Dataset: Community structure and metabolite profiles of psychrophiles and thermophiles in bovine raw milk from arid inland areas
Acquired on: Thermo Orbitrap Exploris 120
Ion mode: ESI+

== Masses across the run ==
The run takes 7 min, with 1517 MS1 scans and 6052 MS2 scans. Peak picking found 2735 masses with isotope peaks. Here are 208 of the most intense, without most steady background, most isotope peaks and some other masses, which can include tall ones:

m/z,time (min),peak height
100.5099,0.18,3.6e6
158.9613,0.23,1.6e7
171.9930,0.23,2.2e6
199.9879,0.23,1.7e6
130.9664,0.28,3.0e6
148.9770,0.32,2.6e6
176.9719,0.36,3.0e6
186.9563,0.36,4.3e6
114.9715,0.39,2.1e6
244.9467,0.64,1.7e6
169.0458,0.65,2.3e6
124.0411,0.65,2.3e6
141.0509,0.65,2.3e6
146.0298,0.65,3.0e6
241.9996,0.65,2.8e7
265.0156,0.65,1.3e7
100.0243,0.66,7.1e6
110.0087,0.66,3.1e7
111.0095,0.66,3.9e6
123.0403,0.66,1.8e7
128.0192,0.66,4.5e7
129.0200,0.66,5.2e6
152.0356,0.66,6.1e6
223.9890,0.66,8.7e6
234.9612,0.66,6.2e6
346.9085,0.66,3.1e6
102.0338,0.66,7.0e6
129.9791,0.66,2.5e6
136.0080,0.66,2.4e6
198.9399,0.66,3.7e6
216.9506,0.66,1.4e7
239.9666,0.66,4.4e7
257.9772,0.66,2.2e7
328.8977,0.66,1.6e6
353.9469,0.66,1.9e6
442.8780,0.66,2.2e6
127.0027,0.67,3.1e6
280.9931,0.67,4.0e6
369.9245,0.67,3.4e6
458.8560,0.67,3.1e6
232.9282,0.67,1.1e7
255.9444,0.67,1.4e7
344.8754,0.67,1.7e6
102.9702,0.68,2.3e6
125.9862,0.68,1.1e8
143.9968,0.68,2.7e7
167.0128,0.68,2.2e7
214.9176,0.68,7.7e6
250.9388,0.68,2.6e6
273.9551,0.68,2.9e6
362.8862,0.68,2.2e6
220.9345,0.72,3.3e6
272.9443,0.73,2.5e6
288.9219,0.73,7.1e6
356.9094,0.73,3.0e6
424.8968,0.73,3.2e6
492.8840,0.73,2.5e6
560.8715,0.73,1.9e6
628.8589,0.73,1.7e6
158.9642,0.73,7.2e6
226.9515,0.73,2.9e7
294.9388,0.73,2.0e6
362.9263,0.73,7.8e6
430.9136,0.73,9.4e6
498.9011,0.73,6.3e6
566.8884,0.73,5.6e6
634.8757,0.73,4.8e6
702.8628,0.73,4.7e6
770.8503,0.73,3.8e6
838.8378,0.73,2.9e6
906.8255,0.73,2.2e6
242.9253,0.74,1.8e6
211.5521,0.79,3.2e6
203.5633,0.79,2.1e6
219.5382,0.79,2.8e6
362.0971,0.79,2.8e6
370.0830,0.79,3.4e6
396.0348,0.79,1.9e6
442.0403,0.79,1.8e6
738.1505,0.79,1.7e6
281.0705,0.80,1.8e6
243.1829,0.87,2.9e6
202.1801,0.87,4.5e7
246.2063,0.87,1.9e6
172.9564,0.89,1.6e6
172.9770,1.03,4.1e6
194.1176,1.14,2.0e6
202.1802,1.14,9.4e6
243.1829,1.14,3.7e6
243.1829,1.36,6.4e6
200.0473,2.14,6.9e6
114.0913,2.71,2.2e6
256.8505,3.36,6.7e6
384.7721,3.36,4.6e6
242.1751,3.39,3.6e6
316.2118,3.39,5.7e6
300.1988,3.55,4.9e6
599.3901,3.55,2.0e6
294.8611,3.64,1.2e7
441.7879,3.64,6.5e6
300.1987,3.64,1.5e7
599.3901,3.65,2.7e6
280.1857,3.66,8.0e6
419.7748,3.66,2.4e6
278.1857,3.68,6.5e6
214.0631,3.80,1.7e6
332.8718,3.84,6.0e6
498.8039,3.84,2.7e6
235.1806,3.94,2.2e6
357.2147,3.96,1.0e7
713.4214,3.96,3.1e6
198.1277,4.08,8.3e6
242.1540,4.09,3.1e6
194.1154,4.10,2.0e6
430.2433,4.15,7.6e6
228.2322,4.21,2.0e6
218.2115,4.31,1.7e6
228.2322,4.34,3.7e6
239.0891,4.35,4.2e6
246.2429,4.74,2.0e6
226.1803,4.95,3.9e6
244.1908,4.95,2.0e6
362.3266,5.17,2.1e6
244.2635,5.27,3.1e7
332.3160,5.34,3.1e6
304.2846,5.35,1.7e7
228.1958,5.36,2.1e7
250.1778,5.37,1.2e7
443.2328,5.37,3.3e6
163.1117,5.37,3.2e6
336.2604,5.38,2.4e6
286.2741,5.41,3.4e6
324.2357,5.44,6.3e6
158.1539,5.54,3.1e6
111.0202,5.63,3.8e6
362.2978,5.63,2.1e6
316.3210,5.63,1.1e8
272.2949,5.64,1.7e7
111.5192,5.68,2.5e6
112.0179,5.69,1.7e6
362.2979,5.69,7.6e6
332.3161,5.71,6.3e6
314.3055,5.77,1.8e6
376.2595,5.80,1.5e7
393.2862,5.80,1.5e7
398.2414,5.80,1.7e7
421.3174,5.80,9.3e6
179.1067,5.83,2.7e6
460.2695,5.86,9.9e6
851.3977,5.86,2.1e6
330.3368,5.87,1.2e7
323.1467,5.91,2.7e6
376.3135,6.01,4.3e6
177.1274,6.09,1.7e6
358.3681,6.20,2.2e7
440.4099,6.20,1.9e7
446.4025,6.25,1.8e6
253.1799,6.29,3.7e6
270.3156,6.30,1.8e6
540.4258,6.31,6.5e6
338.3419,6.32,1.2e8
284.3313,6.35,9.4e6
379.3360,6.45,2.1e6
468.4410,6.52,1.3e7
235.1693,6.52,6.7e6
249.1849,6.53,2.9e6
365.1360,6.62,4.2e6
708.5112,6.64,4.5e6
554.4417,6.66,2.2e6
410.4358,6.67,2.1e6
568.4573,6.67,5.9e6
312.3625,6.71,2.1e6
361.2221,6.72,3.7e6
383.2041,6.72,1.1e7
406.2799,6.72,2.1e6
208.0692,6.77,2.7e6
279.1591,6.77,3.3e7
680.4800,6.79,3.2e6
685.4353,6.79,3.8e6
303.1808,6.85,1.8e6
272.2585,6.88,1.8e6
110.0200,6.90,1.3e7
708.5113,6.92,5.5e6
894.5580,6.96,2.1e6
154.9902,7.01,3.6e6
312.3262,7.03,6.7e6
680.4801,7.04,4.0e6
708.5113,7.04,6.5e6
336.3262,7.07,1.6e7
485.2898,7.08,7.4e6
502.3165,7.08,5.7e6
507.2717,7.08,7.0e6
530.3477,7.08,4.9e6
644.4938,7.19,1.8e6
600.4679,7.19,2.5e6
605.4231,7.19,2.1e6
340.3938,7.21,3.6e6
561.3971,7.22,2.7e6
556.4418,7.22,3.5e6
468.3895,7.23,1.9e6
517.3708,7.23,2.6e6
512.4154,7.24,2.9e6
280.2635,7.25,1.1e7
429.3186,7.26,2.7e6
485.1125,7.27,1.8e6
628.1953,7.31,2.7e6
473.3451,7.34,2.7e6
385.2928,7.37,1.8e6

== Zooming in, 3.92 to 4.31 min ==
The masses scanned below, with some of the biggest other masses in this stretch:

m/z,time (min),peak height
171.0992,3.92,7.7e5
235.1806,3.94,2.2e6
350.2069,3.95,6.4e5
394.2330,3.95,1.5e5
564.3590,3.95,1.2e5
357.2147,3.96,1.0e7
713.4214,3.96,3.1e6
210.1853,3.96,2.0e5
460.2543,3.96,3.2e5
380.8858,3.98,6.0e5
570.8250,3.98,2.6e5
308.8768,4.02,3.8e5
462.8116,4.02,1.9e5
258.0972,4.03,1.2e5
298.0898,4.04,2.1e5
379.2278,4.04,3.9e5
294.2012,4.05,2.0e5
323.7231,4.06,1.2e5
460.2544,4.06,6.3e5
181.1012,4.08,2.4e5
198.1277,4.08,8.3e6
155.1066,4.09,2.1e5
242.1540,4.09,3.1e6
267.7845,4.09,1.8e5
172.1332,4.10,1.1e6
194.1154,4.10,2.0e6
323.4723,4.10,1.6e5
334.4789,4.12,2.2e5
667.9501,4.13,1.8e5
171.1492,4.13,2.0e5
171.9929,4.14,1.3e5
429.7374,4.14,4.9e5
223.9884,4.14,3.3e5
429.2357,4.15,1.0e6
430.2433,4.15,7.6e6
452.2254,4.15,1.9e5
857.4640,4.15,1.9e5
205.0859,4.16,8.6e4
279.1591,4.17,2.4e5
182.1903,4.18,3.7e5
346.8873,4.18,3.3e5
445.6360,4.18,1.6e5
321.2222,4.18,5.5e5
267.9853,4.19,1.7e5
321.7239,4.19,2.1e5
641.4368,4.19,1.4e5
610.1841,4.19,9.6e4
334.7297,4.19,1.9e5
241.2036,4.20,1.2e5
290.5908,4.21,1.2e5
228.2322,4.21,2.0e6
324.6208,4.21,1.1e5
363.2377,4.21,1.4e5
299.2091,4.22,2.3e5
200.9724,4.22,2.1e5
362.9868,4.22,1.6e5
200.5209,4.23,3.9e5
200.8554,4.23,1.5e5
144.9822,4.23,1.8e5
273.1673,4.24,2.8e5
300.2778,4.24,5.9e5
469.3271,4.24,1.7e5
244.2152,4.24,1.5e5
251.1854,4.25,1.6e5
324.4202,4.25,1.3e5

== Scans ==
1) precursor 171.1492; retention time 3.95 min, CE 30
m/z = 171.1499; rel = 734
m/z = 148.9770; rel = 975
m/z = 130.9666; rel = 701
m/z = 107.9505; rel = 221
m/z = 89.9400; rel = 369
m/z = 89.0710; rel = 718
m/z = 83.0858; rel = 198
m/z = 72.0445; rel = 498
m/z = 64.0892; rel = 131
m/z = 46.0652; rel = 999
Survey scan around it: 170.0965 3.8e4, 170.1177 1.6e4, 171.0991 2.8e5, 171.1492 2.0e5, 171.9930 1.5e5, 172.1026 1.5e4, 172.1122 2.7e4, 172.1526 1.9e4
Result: [M+H]+ of C9H18N2O; best candidate, uncertain: 3-Cyclohexyl-1,1-dimethylurea, CN(C)C(=O)NC1CCCCC1. Estimated probability 0.58. The spectrum may be mixed.
Chance of each structure for C9H18N2O [M+H]+:
3-Cyclohexyl-1,1-dimethylurea, CN(C)C(=O)NC1CCCCC1: 58%
other: 42%
Assigned peaks:
171.1499 precursor
89.0710 C3H9N2O+ (loss of C6H10)
83.0858 C6H11+ (loss of C3H8N2O)
72.0445 C3H6NO+ (loss of C6H13N)
46.0652 C2H8N+

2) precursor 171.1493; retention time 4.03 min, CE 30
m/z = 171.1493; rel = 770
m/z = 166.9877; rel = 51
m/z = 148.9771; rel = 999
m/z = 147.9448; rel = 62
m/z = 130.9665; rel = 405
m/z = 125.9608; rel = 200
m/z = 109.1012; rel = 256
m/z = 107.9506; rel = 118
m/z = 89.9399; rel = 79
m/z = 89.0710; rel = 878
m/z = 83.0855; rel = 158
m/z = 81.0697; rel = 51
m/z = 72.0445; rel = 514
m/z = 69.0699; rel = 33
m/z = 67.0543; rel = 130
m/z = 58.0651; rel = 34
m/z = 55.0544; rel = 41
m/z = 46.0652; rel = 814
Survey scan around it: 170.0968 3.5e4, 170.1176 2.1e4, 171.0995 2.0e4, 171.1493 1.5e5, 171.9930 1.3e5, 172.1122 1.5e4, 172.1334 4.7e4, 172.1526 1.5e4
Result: Tentative composition C9H19N2O+. Estimated probability 0.86.
Assigned peaks:
171.1493 precursor
109.1012 C8H13+ (loss of CH6N2O)
89.0710 C3H9N2O+ (loss of C6H10)
83.0855 C6H11+ (loss of C3H8N2O)
81.0697 C6H9+ (loss of C3H10N2O)
72.0445 C3H6NO+ (loss of C6H13N)
67.0543 C5H7+
55.0544 C4H7+
46.0652 C2H8N+

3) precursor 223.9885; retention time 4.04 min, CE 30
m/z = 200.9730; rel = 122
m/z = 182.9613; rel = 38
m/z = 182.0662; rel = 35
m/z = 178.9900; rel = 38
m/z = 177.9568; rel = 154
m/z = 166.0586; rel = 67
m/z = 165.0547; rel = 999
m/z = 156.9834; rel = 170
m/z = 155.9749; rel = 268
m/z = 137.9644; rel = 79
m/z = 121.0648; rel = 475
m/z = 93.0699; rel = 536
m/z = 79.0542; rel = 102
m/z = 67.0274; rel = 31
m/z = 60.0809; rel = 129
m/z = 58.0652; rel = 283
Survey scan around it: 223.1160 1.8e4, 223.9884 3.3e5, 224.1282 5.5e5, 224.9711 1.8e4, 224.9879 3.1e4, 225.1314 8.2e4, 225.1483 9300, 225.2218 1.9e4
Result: No confident formula. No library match. The spectrum may be mixed.

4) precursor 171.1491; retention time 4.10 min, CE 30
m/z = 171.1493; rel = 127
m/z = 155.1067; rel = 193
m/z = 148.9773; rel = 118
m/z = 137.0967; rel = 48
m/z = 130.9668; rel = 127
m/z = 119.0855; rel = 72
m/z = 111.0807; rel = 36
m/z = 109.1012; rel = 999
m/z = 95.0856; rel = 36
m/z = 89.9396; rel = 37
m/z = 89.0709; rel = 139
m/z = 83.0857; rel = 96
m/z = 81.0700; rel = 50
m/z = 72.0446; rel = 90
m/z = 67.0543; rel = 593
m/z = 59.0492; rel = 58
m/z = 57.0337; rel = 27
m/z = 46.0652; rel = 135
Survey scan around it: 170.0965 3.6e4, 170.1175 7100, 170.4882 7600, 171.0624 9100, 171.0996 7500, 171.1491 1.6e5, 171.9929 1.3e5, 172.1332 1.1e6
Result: C9H19N2O+; most likely C9H18N2O as [M+H]+. No structure assigned. Estimated probability 0.88.
Assigned peaks:
171.1493 precursor
109.1012 C8H13+ (loss of CH6N2O)
89.0709 C3H9N2O+ (loss of C6H10)
83.0857 C6H11+ (loss of C3H8N2O)
81.0700 C6H9+ (loss of C3H10N2O)
72.0446 C3H6NO+ (loss of C6H13N)
67.0543 C5H7+
59.0492 C3H7O+
46.0652 C2H8N+

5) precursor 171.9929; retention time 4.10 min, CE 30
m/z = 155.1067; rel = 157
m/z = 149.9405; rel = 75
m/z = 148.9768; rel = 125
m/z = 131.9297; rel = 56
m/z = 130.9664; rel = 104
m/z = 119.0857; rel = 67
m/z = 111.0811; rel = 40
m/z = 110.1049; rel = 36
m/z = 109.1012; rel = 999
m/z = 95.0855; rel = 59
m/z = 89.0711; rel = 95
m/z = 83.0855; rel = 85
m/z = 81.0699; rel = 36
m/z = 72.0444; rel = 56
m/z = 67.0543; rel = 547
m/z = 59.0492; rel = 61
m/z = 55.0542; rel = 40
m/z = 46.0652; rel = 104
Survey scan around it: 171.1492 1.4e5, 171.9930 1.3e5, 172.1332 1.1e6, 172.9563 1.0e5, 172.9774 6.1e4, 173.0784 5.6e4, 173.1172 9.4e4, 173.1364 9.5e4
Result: Likely inorganic or metal-containing ion. A better scan would help confirm this. Estimated probability 0.78. The spectrum may be mixed.

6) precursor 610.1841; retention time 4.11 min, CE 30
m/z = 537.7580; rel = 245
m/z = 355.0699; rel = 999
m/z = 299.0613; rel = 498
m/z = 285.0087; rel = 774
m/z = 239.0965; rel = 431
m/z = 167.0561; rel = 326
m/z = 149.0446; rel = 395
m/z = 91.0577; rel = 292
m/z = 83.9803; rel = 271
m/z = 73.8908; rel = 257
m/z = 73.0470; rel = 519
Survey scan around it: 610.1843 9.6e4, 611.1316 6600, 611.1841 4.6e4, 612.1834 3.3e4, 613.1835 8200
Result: Likely siloxane background ion. Estimated probability 0.95.

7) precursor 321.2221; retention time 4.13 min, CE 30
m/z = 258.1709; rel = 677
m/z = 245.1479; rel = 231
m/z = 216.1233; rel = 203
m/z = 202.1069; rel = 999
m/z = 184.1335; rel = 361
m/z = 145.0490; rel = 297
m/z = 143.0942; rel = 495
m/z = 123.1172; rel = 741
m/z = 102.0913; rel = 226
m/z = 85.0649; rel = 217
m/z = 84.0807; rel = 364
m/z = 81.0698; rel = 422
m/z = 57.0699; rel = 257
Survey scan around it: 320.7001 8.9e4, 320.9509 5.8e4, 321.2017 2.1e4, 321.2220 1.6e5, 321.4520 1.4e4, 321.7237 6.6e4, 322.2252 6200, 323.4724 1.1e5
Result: Fragments with one fitting formula: 123.1172 C9H15+, 102.0913 C5H12NO+, 85.0649 C5H9O+, 84.0807 C5H10N+, 81.0698 C6H9+, 57.0699 C4H9+. Often a marker: 84.0807 (lysine or pipecolate immonium); isomers are possible. No confident formula. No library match. The spectrum may be mixed.

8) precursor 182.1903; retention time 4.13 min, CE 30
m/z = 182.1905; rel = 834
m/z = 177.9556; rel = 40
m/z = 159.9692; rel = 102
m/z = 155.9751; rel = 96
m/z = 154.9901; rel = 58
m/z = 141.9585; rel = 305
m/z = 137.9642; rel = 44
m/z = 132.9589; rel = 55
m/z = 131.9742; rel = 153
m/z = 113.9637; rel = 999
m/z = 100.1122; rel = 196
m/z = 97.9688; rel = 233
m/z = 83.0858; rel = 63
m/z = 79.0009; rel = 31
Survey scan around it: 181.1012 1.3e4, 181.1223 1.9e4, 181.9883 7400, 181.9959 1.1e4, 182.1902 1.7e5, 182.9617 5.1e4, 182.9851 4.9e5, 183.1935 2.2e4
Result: Ion formula C12H24N+; adduct and structure open. Some main peaks are unassigned, so the spectrum may be mixed. The spectrum may be mixed.

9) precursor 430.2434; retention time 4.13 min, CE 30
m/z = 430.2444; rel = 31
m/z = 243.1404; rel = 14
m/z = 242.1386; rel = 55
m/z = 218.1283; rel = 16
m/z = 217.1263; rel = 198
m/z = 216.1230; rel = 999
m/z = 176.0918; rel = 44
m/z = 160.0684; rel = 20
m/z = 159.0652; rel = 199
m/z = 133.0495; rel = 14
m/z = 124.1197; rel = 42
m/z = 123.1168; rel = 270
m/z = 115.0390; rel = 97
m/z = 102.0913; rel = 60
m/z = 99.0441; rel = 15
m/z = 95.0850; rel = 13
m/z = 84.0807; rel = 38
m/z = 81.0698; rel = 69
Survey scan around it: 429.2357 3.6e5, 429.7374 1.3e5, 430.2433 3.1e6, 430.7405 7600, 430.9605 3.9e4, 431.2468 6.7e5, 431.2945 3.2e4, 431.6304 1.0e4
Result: Likely COC(=O)CCC(=O)OCCN1C(C)(C)CC(OC(=O)CCC(=O)OC)CC1(C)C (C21H35NO8, [M+H]+). Estimated probability 0.78. Likely class: Carboxylic acids and derivatives.
Chance of each structure for C21H35NO8 [M+H]+:
COC(=O)CCC(=O)OCCN1C(C)(C)CC(OC(=O)CCC(=O)OC)CC1(C)C: 78%
other: 22%
Assigned peaks:
430.2444 precursor
242.1386 C12H20NO4+
216.1230 C10H18NO4+
176.0918 C7H14NO4+
159.0652 C7H11O4+ from *CCOC(=O)CCC(=O)OC
123.1168 C9H15+
115.0390 C5H7O3+ from *C(=O)CCC(=O)OC
102.0913 C5H12NO+
81.0698 C6H9+

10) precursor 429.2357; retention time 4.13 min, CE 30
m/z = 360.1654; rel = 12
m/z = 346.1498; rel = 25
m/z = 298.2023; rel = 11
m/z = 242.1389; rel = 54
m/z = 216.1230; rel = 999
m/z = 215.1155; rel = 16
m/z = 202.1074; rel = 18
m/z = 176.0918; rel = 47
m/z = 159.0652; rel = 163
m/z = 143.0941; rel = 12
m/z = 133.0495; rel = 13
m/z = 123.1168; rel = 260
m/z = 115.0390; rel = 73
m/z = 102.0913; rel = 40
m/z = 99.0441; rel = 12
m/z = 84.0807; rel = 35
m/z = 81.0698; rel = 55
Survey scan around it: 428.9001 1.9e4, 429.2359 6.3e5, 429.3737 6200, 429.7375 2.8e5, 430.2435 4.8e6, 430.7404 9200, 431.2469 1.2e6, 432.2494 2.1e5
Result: Likely multiply charged ion. This ion alone may not settle the call. Estimated probability 0.90.

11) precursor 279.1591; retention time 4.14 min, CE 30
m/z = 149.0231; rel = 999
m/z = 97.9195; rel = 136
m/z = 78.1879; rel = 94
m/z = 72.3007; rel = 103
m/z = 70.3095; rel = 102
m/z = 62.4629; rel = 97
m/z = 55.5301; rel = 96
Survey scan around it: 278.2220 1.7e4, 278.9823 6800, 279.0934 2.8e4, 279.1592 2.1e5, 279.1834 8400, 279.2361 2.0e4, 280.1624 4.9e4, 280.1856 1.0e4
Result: C16H23O4+; most likely C16H22O4 as [M+H]+. No structure assigned. Estimated probability 0.82. Likely class: Benzene and substituted derivatives. A better scan would help confirm this.
Assigned peaks:
149.0231 C8H5O3+

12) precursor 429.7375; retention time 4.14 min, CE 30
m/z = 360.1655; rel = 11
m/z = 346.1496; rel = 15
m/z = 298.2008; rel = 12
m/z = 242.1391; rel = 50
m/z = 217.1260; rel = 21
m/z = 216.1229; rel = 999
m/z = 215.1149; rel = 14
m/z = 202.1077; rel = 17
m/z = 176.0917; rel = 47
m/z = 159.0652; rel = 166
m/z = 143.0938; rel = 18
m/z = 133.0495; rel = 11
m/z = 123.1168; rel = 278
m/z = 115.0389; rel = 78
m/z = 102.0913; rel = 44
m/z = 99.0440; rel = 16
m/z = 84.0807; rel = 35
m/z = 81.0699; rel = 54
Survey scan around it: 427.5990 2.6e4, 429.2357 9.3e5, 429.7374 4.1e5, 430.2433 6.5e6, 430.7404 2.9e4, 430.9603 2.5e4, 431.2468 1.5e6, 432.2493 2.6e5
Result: Fragments with one fitting formula: 159.0652 C7H11O4+, 123.1168 C9H15+, 115.0389 C5H7O3+, 81.0699 C6H9+. No confident formula. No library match. The spectrum may be mixed.

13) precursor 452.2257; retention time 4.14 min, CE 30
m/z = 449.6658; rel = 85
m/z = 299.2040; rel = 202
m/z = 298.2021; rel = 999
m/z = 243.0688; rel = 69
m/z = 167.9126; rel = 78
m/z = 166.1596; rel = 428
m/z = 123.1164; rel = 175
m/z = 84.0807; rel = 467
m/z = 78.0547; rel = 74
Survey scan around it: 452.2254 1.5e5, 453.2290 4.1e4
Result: Elutes with scan 9, and together they fit one molecule, C21H35NO8, as [M+H]+ there and [M+Na]+ here. [M+Na]+ of C21H35NO8; best candidate, uncertain: COC(=O)CCC(=O)OCCN1C(C)(C)CC(OC(=O)CCC(=O)OC)CC1(C)C. Estimated probability 0.51.
Chance of each structure for C21H35NO8 [M+Na]+:
COC(=O)CCC(=O)OCCN1C(C)(C)CC(OC(=O)CCC(=O)OC)CC1(C)C: 51%
other: 49%
Assigned peaks:
298.2021 C16H28NO4+
166.1596 C11H20N+
123.1164 C9H15+
84.0807 C5H10N+
78.0547 C2H8NO2+

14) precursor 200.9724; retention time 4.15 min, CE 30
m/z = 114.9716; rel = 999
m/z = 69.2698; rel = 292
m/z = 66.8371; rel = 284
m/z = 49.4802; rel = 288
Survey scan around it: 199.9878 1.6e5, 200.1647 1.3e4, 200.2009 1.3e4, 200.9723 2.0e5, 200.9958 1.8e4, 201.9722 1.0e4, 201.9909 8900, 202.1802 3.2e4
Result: Likely inorganic or metal-containing ion. A better scan would help confirm this. Estimated probability 0.78.

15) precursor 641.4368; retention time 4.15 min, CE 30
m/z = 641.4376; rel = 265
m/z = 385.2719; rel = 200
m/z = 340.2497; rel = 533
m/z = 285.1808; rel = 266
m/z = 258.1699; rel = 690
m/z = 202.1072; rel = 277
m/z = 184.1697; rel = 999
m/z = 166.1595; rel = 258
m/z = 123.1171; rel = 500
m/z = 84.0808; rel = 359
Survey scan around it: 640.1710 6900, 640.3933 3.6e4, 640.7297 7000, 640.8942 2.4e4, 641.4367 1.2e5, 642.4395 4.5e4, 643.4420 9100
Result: Fragments with one fitting formula: 166.1595 C11H20N+, 123.1171 C9H15+, 84.0808 C5H10N+. Often a marker: 84.0808 (lysine or pipecolate immonium); isomers are possible. No confident formula. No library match.

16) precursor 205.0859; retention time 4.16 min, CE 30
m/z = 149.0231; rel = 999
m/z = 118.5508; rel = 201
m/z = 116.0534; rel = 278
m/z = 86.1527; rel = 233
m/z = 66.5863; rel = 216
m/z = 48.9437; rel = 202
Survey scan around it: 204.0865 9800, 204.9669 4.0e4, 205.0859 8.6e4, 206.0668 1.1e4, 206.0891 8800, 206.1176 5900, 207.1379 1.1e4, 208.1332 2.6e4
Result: Ion formula C12H13O3+; adduct and structure open. Some main peaks are unassigned, so the spectrum may be mixed.

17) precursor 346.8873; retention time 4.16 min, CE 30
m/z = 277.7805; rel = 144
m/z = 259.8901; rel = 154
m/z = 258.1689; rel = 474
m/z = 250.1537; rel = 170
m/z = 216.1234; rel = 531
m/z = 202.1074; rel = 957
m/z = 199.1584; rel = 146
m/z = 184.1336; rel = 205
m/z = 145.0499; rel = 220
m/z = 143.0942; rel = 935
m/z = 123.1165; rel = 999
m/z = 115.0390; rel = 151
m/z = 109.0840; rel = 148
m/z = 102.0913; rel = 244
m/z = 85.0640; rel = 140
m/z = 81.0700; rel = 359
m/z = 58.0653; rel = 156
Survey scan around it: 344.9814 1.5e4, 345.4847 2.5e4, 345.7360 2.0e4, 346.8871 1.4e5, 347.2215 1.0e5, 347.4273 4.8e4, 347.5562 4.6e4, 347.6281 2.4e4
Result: Fragments with one fitting formula: 145.0499 C6H9O4+, 123.1165 C9H15+, 115.0390 C5H7O3+, 102.0913 C5H12NO+, 81.0700 C6H9+, 58.0653 C3H8N+. No confident formula. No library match. The spectrum may be mixed.

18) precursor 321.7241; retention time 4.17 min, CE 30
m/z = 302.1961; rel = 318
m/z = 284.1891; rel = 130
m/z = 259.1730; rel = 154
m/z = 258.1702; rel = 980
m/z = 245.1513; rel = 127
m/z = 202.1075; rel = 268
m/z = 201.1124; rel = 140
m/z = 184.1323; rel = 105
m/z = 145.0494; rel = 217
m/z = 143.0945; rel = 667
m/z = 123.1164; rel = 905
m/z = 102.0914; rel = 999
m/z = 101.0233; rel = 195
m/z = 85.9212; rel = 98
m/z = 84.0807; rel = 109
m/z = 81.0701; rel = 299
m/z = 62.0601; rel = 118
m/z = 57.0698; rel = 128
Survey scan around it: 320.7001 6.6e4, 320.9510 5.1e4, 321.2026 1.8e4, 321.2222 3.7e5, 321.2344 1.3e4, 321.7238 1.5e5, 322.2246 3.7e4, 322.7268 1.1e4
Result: Fragments with one fitting formula: 102.0914 C5H12NO+, 101.0233 C4H5O3+, 84.0807 C5H10N+, 81.0701 C6H9+, 62.0601 C2H8NO+, 57.0698 C4H9+. No confident formula. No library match. The spectrum may be mixed.

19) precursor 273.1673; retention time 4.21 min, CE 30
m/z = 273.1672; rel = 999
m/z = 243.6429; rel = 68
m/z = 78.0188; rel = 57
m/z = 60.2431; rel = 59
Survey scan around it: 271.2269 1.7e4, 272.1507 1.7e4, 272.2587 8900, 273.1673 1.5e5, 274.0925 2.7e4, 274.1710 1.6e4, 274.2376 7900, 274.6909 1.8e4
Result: Tentative composition C12H26NaO5+. This ion alone may not settle the call.

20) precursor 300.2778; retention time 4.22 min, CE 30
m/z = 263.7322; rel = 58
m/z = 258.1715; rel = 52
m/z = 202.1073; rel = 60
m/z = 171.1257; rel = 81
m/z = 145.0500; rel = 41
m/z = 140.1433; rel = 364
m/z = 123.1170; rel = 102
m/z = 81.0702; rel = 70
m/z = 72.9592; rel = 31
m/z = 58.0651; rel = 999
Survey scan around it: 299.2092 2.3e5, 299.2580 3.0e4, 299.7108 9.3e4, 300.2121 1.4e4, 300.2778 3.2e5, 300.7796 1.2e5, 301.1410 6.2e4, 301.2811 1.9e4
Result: Likely multiply charged ion. This ion alone may not settle the call. Estimated probability 0.90.

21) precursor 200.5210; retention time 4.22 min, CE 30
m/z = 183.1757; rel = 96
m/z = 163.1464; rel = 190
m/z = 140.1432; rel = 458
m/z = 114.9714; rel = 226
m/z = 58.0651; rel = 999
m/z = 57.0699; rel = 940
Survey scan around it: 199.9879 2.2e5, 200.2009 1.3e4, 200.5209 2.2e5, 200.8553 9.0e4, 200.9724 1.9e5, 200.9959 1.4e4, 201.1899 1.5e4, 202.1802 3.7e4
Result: No confident formula. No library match. The spectrum may be mixed.

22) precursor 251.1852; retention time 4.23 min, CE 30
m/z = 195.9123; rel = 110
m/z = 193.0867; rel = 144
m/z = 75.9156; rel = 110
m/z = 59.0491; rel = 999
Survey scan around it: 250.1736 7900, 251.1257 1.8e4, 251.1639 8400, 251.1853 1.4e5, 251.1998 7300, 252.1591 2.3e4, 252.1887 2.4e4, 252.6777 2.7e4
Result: Tentative composition C12H27O5+. Estimated probability 0.79.
Chance of each structure for C12H26O5 [M+H]+:
Tetrapropylene glycol, CC(O)COC(C)COC(C)COC(C)CO: 41%
CC(O)COC(C)COCC(C)OCC(C)O: 4%
other: 55%
Assigned peaks:
59.0491 C3H7O+

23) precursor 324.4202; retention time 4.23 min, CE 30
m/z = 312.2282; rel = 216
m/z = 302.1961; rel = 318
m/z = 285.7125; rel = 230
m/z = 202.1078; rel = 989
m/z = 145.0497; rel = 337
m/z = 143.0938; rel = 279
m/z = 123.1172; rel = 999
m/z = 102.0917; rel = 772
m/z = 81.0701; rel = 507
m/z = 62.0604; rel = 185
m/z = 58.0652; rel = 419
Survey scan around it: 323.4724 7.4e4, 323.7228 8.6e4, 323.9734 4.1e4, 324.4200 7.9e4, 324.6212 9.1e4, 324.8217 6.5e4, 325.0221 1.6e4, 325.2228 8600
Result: Fragments with one fitting formula: 123.1172 C9H15+, 102.0917 C5H12NO+, 81.0701 C6H9+, 62.0604 C2H8NO+, 58.0652 C3H8N+. No confident formula. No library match. The spectrum may be mixed.

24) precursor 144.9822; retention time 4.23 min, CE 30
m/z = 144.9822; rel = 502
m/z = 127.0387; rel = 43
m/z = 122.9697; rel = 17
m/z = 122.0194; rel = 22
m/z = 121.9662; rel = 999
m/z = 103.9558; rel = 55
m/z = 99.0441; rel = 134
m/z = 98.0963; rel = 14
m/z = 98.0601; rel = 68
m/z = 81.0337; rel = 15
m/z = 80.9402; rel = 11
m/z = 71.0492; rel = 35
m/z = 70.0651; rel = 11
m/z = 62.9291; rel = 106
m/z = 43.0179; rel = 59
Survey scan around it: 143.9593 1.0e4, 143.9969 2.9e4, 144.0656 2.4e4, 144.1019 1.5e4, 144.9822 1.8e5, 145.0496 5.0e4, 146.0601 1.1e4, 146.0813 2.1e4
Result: Likely inorganic or metal-containing ion. A better scan would help confirm this. Estimated probability 0.78.

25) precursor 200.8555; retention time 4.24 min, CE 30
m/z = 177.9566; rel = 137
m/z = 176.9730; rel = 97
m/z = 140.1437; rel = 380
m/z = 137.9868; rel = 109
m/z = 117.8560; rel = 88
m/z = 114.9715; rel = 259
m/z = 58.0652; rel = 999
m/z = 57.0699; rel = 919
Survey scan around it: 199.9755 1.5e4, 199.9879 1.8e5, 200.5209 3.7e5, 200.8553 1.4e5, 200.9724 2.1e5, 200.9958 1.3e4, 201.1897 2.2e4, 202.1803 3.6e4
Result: No confident formula. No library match. The spectrum may be mixed.

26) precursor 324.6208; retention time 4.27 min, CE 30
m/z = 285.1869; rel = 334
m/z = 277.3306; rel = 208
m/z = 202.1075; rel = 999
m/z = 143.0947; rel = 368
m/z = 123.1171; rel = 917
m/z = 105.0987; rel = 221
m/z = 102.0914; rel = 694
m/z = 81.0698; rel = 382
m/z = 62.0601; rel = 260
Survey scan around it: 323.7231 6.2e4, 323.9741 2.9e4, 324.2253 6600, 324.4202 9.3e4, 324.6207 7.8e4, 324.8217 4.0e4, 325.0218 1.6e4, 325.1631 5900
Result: Fragments with one fitting formula: 123.1171 C9H15+, 102.0914 C5H12NO+, 81.0698 C6H9+, 62.0601 C2H8NO+. No confident formula. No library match. The spectrum may be mixed.

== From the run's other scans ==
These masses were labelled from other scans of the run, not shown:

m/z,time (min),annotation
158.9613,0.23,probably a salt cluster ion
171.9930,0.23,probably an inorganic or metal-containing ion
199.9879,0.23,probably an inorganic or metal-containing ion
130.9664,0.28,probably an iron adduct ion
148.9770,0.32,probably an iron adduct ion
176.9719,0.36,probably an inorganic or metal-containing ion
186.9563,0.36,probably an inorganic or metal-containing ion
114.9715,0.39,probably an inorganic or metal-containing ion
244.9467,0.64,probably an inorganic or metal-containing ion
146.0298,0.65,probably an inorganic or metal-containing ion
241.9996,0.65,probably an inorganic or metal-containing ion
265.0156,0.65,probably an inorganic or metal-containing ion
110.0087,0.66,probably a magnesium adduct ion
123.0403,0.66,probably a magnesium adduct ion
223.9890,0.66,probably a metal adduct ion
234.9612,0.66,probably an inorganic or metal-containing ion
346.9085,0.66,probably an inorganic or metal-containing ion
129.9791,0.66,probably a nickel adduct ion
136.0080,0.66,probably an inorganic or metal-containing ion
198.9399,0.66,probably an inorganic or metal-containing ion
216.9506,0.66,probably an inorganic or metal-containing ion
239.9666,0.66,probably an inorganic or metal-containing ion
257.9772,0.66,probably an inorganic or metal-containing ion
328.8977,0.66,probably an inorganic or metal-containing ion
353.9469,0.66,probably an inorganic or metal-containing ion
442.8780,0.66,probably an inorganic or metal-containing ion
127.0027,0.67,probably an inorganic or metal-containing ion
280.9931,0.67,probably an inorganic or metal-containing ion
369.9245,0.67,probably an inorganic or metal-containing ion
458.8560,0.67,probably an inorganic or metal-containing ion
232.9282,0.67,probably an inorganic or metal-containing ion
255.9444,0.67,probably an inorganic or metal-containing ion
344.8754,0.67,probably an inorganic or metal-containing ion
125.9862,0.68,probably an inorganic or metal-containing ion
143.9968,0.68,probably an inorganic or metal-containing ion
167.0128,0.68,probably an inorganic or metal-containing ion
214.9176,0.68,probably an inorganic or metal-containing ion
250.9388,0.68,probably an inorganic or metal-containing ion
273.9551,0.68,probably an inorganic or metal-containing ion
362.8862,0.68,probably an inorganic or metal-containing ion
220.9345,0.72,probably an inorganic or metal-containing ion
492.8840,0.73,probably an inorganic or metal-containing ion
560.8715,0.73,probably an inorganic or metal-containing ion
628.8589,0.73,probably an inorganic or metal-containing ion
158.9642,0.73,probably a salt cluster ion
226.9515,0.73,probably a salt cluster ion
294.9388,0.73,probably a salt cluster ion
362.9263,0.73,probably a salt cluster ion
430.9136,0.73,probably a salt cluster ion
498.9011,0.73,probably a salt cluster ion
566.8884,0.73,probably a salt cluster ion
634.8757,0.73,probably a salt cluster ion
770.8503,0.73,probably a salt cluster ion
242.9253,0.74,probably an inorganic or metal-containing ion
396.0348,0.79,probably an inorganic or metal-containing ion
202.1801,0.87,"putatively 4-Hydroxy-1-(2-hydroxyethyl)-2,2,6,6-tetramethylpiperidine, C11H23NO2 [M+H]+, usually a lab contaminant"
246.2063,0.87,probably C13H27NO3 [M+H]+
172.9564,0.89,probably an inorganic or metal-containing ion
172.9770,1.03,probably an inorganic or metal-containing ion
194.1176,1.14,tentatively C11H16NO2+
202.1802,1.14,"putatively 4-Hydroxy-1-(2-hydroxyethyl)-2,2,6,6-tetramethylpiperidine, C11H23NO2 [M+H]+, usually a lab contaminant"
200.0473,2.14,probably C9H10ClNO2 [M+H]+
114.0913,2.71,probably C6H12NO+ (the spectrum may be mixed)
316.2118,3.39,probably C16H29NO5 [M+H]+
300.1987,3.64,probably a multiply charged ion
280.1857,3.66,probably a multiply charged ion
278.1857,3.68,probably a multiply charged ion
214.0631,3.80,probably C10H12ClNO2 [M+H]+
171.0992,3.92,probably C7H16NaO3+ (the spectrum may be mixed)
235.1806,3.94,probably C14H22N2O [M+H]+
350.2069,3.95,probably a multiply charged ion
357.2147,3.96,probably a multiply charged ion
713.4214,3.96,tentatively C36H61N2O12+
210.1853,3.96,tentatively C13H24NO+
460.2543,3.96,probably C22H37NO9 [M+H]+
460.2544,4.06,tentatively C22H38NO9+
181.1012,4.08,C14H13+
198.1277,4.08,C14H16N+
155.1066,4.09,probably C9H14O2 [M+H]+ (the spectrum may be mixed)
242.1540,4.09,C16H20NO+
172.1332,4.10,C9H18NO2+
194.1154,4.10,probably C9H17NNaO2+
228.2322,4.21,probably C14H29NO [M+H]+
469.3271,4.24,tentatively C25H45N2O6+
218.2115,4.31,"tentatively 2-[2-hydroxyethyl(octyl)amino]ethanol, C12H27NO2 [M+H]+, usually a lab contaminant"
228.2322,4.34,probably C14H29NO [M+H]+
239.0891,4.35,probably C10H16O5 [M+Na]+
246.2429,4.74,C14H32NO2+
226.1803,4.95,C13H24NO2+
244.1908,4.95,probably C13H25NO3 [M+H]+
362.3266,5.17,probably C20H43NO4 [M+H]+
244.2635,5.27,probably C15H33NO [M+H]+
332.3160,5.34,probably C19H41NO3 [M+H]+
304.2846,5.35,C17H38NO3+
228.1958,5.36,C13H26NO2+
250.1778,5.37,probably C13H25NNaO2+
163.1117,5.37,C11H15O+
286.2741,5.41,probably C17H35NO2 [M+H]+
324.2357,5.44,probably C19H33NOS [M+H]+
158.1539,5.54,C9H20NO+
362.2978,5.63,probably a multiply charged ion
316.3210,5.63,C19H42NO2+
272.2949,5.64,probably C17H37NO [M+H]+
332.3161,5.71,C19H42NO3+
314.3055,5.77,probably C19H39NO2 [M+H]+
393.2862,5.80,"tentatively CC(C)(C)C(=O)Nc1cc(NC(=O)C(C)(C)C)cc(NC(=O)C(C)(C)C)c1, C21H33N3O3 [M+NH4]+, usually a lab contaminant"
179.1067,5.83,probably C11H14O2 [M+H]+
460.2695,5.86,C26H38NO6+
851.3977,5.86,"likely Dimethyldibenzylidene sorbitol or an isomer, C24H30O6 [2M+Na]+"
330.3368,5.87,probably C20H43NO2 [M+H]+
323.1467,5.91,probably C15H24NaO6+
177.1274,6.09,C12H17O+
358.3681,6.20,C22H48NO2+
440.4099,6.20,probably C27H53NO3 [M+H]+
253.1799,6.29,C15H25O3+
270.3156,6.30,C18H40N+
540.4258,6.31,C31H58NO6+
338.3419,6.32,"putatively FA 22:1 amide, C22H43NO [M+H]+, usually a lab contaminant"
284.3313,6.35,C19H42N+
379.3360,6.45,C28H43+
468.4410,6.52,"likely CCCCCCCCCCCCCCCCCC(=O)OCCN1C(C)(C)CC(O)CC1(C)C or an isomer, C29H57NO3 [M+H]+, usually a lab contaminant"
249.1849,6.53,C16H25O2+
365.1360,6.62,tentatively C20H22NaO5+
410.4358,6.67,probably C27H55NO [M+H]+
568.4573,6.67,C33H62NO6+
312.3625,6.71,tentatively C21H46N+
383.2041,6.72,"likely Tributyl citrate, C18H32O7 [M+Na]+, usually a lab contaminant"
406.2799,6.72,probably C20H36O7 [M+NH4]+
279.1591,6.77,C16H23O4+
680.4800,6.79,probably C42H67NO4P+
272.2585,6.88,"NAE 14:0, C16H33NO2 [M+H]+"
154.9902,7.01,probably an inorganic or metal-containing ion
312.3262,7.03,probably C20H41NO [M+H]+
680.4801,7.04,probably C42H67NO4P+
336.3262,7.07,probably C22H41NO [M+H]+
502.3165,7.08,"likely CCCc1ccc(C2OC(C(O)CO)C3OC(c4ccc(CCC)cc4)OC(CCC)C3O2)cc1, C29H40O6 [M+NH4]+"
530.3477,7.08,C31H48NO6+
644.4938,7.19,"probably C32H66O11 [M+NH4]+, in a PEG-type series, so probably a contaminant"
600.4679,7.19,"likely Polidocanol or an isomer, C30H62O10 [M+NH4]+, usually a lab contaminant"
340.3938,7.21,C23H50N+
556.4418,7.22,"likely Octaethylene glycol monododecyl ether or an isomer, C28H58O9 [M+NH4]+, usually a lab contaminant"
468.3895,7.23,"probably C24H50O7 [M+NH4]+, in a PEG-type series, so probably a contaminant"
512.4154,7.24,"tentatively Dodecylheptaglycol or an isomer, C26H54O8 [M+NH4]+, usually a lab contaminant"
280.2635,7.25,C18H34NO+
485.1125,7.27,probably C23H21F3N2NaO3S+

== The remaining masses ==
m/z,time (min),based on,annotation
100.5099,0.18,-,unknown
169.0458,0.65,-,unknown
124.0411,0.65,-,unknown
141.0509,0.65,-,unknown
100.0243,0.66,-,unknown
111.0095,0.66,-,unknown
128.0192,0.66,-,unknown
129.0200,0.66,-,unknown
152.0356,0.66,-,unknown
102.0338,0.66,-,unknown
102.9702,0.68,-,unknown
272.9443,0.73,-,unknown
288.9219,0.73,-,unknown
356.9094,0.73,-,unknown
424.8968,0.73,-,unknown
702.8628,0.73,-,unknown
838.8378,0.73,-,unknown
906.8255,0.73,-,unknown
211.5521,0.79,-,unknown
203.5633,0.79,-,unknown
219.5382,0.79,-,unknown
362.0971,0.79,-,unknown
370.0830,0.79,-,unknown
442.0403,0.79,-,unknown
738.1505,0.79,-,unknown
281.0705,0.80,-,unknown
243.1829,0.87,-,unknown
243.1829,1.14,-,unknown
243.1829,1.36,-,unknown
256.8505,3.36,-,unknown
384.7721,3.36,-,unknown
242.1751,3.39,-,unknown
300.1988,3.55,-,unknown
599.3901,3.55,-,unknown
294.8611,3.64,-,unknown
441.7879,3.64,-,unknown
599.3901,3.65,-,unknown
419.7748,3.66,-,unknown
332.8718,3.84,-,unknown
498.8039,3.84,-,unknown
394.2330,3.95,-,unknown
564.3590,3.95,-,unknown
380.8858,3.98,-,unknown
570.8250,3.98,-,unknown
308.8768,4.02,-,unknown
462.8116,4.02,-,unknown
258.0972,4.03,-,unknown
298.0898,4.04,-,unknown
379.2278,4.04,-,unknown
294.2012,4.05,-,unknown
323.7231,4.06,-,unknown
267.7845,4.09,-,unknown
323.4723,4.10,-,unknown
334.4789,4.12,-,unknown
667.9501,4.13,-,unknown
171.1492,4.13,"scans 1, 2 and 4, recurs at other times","tentatively 3-Cyclohexyl-1,1-dimethylurea, C9H18N2O [M+H]+ (the spectrum may be mixed) (perhaps background, or a peak's tail)"
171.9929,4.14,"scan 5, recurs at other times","probably an inorganic or metal-containing ion (perhaps background, or a peak's tail)"
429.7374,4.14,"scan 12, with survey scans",probably an isotope peak of 429.2357
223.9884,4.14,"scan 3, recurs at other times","unknown (perhaps background, or a peak's tail)"
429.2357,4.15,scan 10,probably a multiply charged ion
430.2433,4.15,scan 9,"likely COC(=O)CCC(=O)OCCN1C(C)(C)CC(OC(=O)CCC(=O)OC)CC1(C)C, C21H35NO8 [M+H]+, usually a lab contaminant"
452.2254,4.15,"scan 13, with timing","probably [M+Na]+ of the molecule that gives 430.2433 (C21H35NO8), usually a lab contaminant"
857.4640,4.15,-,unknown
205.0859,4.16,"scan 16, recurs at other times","probably C12H13O3+ (the spectrum may be mixed) (perhaps background, or a peak's tail)"
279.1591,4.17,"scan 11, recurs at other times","probably C16H22O4 [M+H]+ (perhaps background, or a peak's tail)"
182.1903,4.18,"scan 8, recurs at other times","probably C12H24N+ (the spectrum may be mixed) (perhaps background, or a peak's tail)"
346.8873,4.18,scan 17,unknown
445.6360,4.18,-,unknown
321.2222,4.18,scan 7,unknown
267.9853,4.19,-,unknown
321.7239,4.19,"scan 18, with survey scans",probably an isotope peak of 321.2222
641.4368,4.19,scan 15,unknown
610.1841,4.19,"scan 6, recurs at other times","probably a siloxane background ion (perhaps background, or a peak's tail)"
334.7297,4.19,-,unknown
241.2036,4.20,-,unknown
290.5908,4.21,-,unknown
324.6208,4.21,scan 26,unknown
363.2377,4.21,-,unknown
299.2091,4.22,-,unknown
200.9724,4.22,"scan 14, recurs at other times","probably an inorganic or metal-containing ion (perhaps background, or a peak's tail)"
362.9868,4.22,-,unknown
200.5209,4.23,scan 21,unknown
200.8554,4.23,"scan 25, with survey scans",probably an isotope peak of 200.5209
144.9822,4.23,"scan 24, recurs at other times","probably an inorganic or metal-containing ion (perhaps background, or a peak's tail)"
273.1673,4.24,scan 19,tentatively C12H26NaO5+
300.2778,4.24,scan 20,probably a multiply charged ion
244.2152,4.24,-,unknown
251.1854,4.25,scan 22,tentatively C12H27O5+
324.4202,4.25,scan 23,unknown
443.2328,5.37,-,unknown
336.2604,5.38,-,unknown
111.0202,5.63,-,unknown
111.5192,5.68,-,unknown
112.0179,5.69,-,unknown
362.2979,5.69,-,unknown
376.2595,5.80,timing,"probably [M+H]+ of the molecule that gives 393.2862 (C21H33N3O3), usually a lab contaminant"
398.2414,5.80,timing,"probably [M+Na]+ of the molecule that gives 393.2862 (C21H33N3O3), usually a lab contaminant"
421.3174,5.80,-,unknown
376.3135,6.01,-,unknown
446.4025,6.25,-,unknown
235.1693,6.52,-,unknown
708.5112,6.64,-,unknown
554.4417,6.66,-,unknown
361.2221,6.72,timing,"probably [M+H]+ of the molecule that gives 383.2041 (likely Tributyl citrate), usually a lab contaminant"
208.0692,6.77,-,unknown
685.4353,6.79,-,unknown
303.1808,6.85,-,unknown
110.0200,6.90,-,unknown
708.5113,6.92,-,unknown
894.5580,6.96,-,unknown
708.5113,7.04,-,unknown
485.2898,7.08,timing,probably [M+H]+ of the molecule that gives 502.3165 (C29H40O6)
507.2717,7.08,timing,probably [M+Na]+ of the molecule that gives 502.3165 (C29H40O6)
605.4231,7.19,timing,"probably [M+Na]+ of the molecule that gives 600.4679 (likely Polidocanol or an isomer), usually a lab contaminant"
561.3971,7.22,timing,"probably [M+Na]+ of the molecule that gives 556.4418 (likely Octaethylene glycol monododecyl ether or an isomer), usually a lab contaminant"
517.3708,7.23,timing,"probably [M+Na]+ of the molecule that gives 512.4154 (tentatively Dodecylheptaglycol or an isomer), usually a lab contaminant"
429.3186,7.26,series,"probably an ethoxylated polymer, one of a series 44.026 Da apart in neutral mass"
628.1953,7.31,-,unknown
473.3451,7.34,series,"probably an ethoxylated polymer, one of a series 44.026 Da apart in neutral mass"
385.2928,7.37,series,"probably an ethoxylated polymer, one of a series 44.026 Da apart in neutral mass"

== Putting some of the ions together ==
- At 4.15 min, 2 masses probably come from one molecule, likely COC(=O)CCC(=O)OCCN1C(C)(C)CC(OC(=O)CCC(=O)OC)CC1(C)C (C21H35NO8), usually a lab contaminant: 430.2433 [M+H]+ and 452.2254 [M+Na]+.
- At 5.80 min, 3 masses probably come from one molecule, tentatively CC(C)(C)C(=O)Nc1cc(NC(=O)C(C)(C)C)cc(NC(=O)C(C)(C)C)c1 (C21H33N3O3), usually a lab contaminant: 393.2862 [M+NH4]+, 376.2595 [M+H]+ and 398.2414 [M+Na]+.
- At 6.72 min, 2 masses probably come from one molecule, likely Tributyl citrate (C18H32O7), usually a lab contaminant: 383.2041 [M+Na]+ and 361.2221 [M+H]+.
- At 7.08 min, 3 masses probably come from one molecule, likely CCCc1ccc(C2OC(C(O)CO)C3OC(c4ccc(CCC)cc4)OC(CCC)C3O2)cc1 (C29H40O6): 502.3165 [M+NH4]+, 485.2898 [M+H]+ and 507.2717 [M+Na]+.
- At 7.19 min, 2 masses probably come from one molecule, likely Polidocanol or an isomer (C30H62O10), usually a lab contaminant: 600.4679 [M+NH4]+ and 605.4231 [M+Na]+.
- At 7.22 min, 2 masses probably come from one molecule, likely Octaethylene glycol monododecyl ether or an isomer (C28H58O9), usually a lab contaminant: 556.4418 [M+NH4]+ and 561.3971 [M+Na]+.
- At 7.24 min, 2 masses probably come from one molecule, tentatively Dodecylheptaglycol or an isomer (C26H54O8), usually a lab contaminant: 512.4154 [M+NH4]+ and 517.3708 [M+Na]+.